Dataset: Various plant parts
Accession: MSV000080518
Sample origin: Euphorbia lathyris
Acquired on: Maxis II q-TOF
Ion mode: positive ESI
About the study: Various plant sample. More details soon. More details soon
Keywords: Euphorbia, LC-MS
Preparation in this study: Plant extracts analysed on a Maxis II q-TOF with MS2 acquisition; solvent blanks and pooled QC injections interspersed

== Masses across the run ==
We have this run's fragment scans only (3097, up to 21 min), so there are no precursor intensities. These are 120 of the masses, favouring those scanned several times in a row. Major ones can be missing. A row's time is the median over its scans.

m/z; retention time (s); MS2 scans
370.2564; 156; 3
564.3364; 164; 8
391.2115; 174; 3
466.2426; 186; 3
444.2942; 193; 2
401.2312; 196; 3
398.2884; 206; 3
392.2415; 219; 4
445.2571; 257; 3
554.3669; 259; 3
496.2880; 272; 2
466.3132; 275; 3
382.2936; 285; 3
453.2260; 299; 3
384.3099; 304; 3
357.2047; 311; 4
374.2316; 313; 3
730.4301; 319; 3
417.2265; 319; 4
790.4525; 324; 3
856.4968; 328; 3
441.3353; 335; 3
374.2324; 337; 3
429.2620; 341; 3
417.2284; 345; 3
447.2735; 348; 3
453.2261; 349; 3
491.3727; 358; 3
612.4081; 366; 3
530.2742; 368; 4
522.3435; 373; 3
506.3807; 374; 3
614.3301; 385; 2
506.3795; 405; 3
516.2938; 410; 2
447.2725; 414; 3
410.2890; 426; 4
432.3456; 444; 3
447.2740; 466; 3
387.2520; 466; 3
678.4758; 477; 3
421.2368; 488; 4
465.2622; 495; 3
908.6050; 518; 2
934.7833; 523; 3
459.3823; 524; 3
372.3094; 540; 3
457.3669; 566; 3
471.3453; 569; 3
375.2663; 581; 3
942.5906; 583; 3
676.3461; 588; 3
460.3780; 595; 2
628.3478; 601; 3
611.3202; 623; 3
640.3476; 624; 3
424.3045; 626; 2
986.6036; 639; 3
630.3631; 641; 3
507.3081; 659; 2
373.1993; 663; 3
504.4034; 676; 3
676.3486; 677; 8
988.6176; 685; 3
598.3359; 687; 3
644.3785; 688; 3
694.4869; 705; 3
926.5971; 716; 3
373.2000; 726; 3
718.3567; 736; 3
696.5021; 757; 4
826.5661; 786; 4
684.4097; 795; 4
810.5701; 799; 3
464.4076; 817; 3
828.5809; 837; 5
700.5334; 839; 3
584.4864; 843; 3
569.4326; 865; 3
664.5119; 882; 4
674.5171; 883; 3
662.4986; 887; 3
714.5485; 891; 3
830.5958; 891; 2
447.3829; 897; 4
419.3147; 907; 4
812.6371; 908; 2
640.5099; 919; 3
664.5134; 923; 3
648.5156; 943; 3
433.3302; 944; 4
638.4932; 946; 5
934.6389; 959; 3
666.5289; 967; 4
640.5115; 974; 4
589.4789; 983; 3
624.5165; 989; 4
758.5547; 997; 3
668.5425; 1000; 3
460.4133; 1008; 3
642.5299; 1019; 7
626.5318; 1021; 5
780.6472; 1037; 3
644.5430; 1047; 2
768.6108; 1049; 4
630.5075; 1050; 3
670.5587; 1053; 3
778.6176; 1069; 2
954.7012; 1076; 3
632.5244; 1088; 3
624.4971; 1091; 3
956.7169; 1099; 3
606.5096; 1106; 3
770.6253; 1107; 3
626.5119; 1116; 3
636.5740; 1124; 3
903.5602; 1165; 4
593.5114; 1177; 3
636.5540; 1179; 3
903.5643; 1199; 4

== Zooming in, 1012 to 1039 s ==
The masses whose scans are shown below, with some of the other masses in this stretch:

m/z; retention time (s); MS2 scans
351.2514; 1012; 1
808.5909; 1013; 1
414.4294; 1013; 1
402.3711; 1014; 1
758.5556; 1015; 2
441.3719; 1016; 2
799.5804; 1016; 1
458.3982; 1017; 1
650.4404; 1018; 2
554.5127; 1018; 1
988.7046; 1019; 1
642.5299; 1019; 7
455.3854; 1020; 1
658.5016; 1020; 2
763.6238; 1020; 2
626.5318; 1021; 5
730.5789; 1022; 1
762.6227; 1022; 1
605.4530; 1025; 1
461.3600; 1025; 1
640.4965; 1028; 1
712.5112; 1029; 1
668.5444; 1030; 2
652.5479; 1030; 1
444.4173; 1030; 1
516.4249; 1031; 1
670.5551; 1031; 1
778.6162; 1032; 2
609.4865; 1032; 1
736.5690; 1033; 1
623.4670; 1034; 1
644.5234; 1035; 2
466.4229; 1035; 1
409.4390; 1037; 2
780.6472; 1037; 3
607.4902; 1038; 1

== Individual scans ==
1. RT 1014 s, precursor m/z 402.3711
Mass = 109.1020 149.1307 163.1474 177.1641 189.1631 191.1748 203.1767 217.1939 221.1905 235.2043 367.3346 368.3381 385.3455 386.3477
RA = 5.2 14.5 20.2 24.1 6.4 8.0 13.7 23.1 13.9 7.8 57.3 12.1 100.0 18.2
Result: Composition C27H48NO+; not identified further. Likely class: Steroids and steroid derivatives.
Assigned peaks: 385.3455: C27H45O+ loss of NH3 | 367.3346: C27H43+ loss of H2O + NH3 | 235.2043: C16H27O+ | 217.1939: C16H25+ | 189.1631: C14H21+ | 163.1474: C12H19+

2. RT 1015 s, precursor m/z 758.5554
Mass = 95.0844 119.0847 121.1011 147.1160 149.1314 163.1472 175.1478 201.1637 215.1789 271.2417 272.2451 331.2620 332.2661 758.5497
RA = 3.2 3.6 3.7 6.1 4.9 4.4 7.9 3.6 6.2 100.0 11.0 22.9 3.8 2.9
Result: Ion C45H76NO8+, likely [M+NH4]+ of C45H72O8; structure open. Likely class: Prenol lipids.
Assigned peaks: 758.5497: precursor | 331.2620: C22H35O2+ | 271.2417: C20H31+ | 215.1789: C16H23+ | 175.1478: C13H19+ | 163.1472: C12H19+ | 147.1160: C11H15+

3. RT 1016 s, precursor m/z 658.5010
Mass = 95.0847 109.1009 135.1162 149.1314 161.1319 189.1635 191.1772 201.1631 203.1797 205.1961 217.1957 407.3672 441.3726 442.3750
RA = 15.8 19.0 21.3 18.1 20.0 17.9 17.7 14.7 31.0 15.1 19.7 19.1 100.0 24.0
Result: Ion C40H68NO6+, likely [M+NH4]+ of C40H64O6; structure open.
Assigned peaks: 441.3726: C30H49O2+ | 407.3672: C30H47+ | 201.1631: C15H21+ | 191.1772: C14H23+ | 189.1635: C14H21+ | 135.1162: C10H15+ | 109.1009: C8H13+ | 95.0847: C7H11+

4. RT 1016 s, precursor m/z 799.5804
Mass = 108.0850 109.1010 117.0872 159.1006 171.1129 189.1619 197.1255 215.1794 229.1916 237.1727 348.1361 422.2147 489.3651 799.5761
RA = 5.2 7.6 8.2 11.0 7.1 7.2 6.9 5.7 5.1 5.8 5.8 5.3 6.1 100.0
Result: Composition C47H79N2O8+; not identified further. Another ion of the same compound would help confirm this.
Assigned peaks: 799.5761: precursor | 489.3651: C29H49N2O4+ | 422.2147: C22H32NO7+ | 348.1361: C25H18NO+ | 215.1794: C16H23+ | 189.1619: C14H21+ | 171.1129: C8H15N2O2+ | 159.1006: C8H15O3+ | 109.1010: C8H13+

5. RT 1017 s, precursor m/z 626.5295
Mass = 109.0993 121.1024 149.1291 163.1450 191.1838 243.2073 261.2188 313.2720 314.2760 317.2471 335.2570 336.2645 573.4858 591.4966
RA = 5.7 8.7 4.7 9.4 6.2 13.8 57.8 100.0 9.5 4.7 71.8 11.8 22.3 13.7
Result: Tentative composition C37H72NO6+.
Assigned peaks: 591.4966: C37H67O5+ loss of H2O + NH3 | 573.4858: C37H65O4+ loss of 2 H2O + NH3 | 335.2570: C21H35O3+ | 317.2471: C21H33O2+ | 313.2720: C19H37O3+ | 261.2188: C18H29O+

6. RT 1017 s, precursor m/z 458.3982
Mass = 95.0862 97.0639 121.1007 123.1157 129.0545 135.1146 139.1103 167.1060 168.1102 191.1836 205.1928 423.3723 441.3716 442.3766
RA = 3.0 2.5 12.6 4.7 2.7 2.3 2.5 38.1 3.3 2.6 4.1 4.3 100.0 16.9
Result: Composition C30H52NO2+; not identified further.
Assigned peaks: 441.3716: C30H49O2+ loss of NH3 | 205.1928: C15H25+ | 167.1060: C10H15O2+ | 123.1157: C9H15+

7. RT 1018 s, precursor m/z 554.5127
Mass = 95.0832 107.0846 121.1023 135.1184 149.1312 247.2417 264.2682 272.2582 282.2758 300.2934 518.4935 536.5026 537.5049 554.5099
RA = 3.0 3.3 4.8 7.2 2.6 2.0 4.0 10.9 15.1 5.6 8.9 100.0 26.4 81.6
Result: Ion C34H68NO4+, likely [M+H]+ of C34H67NO4; structure open.
Assigned peaks: 554.5099: precursor | 536.5026: C34H66NO3+ loss of H2O | 518.4935: C34H64NO2+ loss of 2 H2O | 282.2758: C18H36NO+ | 272.2582: C16H34NO2+ | 264.2682: C18H34N+

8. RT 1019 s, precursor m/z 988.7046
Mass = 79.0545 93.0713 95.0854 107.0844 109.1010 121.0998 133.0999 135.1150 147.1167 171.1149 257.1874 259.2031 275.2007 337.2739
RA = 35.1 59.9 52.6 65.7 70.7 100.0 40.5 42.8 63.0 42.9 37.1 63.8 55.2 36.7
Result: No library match. No confident formula. Small ions: 147.1167 C11H15+, 109.1010 C8H13+, 107.0844 C8H11+, 95.0854 C7H11+, 79.0545 C6H7+.

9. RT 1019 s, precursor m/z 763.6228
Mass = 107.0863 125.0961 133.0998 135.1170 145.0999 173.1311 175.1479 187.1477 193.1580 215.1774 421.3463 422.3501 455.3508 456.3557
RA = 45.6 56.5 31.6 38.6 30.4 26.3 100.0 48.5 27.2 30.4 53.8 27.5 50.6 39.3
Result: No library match. No confident formula. Small ions: 173.1311 C13H17+, 145.0999 C11H13+, 135.1170 C10H15+, 125.0961 C8H13O+.

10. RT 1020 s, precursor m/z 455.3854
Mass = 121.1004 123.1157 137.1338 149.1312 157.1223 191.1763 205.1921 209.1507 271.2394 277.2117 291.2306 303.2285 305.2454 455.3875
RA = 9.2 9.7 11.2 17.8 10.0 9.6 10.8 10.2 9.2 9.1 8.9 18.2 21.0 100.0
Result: Composition C31H51O2+; not identified further.
Assigned peaks: 455.3875: precursor | 305.2454: C20H33O2+ | 303.2285: C20H31O2+ | 291.2306: C19H31O2+ | 271.2394: C20H31+ | 157.1223: C9H17O2+ | 123.1157: C9H15+

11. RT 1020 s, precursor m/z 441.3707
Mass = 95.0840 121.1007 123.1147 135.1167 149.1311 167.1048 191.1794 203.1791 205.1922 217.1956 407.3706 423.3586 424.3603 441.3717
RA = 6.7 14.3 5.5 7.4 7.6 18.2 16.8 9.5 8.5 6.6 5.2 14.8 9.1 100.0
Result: Composition C30H49O2+; not identified further.
Assigned peaks: 441.3717: precursor | 423.3586: C30H47O+ loss of H2O | 203.1791: C15H23+ | 191.1794: C14H23+ | 167.1048: C10H15O2+ | 135.1167: C10H15+ | 95.0840: C7H11+

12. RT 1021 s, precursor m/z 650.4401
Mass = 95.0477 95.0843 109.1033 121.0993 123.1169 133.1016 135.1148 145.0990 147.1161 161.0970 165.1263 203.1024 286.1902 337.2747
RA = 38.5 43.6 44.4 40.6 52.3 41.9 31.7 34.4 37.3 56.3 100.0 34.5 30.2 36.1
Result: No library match. No confident formula. Small ions: 147.1161 C11H15+, 123.1169 C9H15+, 95.0843 C7H11+.

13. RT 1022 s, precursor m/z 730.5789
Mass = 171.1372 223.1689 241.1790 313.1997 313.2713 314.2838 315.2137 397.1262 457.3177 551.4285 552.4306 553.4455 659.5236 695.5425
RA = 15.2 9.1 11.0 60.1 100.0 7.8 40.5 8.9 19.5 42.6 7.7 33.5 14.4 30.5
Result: Ion C41H80NO9+, likely [M+NH4]+ of C41H76O9; structure open.
Assigned peaks: 695.5425: C41H75O8+ loss of H2O + NH3 | 659.5236: C41H71O6+ | 553.4455: C33H61O6+ | 315.2137: C17H31O5+ | 314.2838: C22H36N+ | 313.2713: C19H37O3+ | 313.1997: C17H29O5+ | 241.1790: C14H25O3+ | 223.1689: C14H23O2+ | 171.1372: C10H19O2+

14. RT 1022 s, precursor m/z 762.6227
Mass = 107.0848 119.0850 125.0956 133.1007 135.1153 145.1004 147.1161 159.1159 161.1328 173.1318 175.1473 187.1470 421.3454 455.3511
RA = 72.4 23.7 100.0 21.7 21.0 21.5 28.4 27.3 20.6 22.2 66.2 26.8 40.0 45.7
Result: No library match. No confident formula. Small ions: 173.1318 C13H17+, 159.1159 C12H15+, 147.1161 C11H15+, 145.1004 C11H13+, 135.1153 C10H15+, 119.0850 C9H11+, 107.0848 C8H11+.

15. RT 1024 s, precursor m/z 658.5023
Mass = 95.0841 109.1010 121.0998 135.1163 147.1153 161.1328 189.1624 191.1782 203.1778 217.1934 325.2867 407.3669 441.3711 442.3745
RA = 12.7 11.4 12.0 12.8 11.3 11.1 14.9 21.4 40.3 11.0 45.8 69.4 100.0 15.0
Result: Ion C40H68NO6+, likely [M+NH4]+ of C40H64O6; structure open.
Assigned peaks: 441.3711: C30H49O2+ | 407.3669: C30H47+ | 325.2867: C24H37+ | 217.1934: C16H25+ | 203.1778: C15H23+ | 191.1782: C14H23+ | 189.1624: C14H21+ | 147.1153: C11H15+ | 135.1163: C10H15+ | 109.1010: C8H13+ | 95.0841: C7H11+

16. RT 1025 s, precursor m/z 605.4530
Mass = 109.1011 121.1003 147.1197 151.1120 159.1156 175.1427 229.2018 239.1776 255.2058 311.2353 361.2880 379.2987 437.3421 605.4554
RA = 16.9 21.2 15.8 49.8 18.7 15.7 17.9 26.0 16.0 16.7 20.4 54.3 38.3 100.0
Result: Tentative composition C40H61O4+.

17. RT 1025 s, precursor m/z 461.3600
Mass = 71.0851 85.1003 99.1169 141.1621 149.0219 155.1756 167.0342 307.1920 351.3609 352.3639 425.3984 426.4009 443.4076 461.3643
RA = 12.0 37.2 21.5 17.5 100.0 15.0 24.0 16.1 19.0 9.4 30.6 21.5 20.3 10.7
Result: Ion C29H49O4+, likely [M+H]+ of C29H48O4; structure open.
Assigned peaks: 461.3643: precursor | 149.0219: C8H5O3+ | 141.1621: C10H21+ | 99.1169: C7H15+ | 85.1003: C6H13+ | 71.0851: C5H11+

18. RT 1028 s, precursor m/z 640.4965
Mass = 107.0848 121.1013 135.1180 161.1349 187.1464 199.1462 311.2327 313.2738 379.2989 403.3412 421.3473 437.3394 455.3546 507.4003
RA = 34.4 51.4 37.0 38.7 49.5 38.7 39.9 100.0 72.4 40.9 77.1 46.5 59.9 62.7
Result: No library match. No confident formula. Small ions: 107.0848 C8H11+.

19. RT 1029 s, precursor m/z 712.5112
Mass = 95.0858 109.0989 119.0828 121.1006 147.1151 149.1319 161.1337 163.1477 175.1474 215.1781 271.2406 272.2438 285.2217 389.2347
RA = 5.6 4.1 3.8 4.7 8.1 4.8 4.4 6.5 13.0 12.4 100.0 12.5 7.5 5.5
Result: Tentative composition C43H70NO7+.
Assigned peaks: 271.2406: C20H31+ | 215.1781: C16H23+ | 175.1474: C13H19+ | 163.1477: C12H19+ | 147.1151: C11H15+ | 95.0858: C7H11+

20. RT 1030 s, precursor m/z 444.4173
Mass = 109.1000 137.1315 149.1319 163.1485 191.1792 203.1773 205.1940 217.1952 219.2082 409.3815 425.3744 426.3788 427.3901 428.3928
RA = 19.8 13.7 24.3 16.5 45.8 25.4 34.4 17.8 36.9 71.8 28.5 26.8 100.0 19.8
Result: Composition C30H54NO+; not identified further.
Assigned peaks: 427.3901: C30H51O+ loss of NH3 | 409.3815: C30H49+ loss of H2O + NH3 | 219.2082: C16H27+ | 217.1952: C16H25+ | 205.1940: C15H25+ | 203.1773: C15H23+ | 191.1792: C14H23+ | 137.1315: C10H17+ | 109.1000: C8H13+

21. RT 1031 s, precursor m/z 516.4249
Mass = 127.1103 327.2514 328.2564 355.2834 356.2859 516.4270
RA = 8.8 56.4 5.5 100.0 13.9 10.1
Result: Ion C29H58NO6+, likely [M+NH4]+ of C29H54O6; structure open.
Assigned peaks: 516.4270: precursor | 355.2834: C21H39O4+ | 327.2514: C19H35O4+ | 127.1103: C8H15O+

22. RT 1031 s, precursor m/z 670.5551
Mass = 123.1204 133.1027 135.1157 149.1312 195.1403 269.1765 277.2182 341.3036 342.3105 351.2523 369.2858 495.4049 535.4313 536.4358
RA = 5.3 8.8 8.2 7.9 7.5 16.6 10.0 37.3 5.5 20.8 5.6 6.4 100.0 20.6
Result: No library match. No confident formula. Small ions: 135.1157 C10H15+.

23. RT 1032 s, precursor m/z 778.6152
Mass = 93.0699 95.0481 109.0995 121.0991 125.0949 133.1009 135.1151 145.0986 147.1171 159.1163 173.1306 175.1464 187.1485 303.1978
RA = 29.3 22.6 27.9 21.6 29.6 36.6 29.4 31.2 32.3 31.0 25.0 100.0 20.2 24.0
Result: Tentative composition C46H84NO8+.
Assigned peaks: 303.1978: C22H25N+• | 175.1464: C13H19+ | 173.1306: C13H17+ | 159.1163: C12H15+ | 135.1151: C10H15+ | 125.0949: C8H13O+ | 95.0481: C6H7O+ | 93.0699: C7H9+

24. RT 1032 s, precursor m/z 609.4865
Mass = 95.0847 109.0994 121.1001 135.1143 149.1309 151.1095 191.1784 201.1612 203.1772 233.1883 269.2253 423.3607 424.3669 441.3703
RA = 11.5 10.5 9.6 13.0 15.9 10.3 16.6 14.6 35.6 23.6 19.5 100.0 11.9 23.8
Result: Composition C40H65O4+; not identified further.
Assigned peaks: 441.3703: C30H49O2+ | 423.3607: C30H47O+ | 269.2253: C20H29+ | 233.1883: C16H25O+ | 203.1772: C15H23+ | 191.1784: C14H23+ | 95.0847: C7H11+

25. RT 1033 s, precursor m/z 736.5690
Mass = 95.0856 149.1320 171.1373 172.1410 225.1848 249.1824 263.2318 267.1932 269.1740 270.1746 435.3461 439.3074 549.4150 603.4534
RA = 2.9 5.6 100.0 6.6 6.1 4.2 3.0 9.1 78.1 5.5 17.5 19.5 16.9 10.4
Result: Tentative composition C43H78NO8+.
Assigned peaks: 549.4150: C33H57O6+ | 435.3461: C27H47O4+ | 269.1740: C15H25O4+ | 267.1932: C16H27O3+ | 249.1824: C16H25O2+ | 225.1848: C14H25O2+ | 171.1373: C10H19O2+

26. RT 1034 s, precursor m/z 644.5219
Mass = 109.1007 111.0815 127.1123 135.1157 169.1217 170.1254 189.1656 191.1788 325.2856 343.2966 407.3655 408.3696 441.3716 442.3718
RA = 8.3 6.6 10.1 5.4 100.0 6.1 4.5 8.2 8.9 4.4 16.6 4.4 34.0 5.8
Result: Ion C40H70NO5+, likely [M+NH4]+ of C40H66O5; structure open. This scan alone may not settle the call.
Assigned peaks: 441.3716: C30H49O2+ | 407.3655: C30H47+ | 343.2966: C24H39O+ | 325.2856: C24H37+ | 191.1788: C14H23+ | 169.1217: C10H17O2+ | 135.1157: C10H15+ | 109.1007: C8H13+

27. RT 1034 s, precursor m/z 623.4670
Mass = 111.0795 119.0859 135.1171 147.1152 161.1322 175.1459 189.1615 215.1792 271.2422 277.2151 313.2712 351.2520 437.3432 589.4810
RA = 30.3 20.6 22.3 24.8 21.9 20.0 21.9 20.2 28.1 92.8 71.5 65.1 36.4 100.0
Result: Tentative composition C40H63O5+. This scan alone may not settle the call.
Assigned peaks: 351.2520: C21H35O4+ | 313.2712: C19H37O3+ | 277.2151: C18H29O2+ | 271.2422: C20H31+ | 215.1792: C16H23+ | 189.1615: C14H21+ | 147.1152: C11H15+ | 135.1171: C10H15+ | 119.0859: C9H11+ | 111.0795: C7H11O+

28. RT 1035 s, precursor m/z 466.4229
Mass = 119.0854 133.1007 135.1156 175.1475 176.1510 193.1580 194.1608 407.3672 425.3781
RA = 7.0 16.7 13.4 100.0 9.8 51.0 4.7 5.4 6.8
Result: Ion C29H56NO3+, likely [M+NH4]+ of C29H52O3; structure open.
Assigned peaks: 193.1580: C13H21O+ | 175.1475: C13H19+ | 135.1156: C10H15+ | 119.0854: C9H11+
Candidates for C29H52O3 [M+NH4]+, with the chance of each: CCCCCCCCCCCCCCCC(=O)OC1CC(C)=C(CCC(C)=O)C(C)(C)C1 (in silico) (0.11) | something else (0.89)

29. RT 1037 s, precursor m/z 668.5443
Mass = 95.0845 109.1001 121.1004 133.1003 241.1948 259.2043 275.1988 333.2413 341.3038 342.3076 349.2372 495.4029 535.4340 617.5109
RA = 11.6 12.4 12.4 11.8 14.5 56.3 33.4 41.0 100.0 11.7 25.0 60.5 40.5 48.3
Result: Tentative composition C39H74NO7+.
Assigned peaks: 535.4340: C33H59O5+ | 495.4029: C30H55O5+ | 349.2372: C21H33O4+ | 341.3038: C21H41O3+ | 333.2413: C21H33O3+ | 275.1988: C18H27O2+ | 259.2043: C18H27O+ | 241.1948: C18H25+ | 109.1001: C8H13+ | 95.0845: C7H11+

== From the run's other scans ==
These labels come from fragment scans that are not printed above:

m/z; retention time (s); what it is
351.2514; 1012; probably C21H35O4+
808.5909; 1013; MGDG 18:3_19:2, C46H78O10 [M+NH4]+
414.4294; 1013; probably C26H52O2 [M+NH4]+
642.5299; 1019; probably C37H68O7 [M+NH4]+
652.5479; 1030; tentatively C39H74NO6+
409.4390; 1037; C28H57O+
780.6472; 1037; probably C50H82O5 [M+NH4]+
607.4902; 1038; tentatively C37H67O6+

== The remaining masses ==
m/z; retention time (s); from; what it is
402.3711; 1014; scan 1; C27H48NO+
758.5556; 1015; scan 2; probably C45H72O8 [M+NH4]+
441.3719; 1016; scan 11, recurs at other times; C30H49O2+ (perhaps background, or a peak's tail)
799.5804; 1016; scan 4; probably C47H79N2O8+
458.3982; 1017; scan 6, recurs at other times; C30H52NO2+ (perhaps background, or a peak's tail)
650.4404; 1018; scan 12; no label
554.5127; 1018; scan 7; probably C34H67NO4 [M+H]+
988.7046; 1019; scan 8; no label
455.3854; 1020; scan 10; C31H51O2+
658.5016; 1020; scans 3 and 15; probably C40H64O6 [M+NH4]+
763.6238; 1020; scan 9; no label
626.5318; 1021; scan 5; tentatively C37H72NO6+
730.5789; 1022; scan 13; probably C41H76O9 [M+NH4]+
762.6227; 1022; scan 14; no label
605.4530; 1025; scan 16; tentatively C40H61O4+
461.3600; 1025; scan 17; probably C29H48O4 [M+H]+
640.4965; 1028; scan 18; no label
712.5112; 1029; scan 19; tentatively C43H70NO7+
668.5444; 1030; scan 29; tentatively C39H74NO7+
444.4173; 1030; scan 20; C30H54NO+
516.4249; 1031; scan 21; probably C29H54O6 [M+NH4]+
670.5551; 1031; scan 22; no label
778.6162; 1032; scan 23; tentatively C46H84NO8+
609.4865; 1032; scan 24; C40H65O4+
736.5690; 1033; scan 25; tentatively C43H78NO8+
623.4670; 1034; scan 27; tentatively C40H63O5+
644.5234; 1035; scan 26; probably C40H66O5 [M+NH4]+
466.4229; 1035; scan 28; probably C29H52O3 [M+NH4]+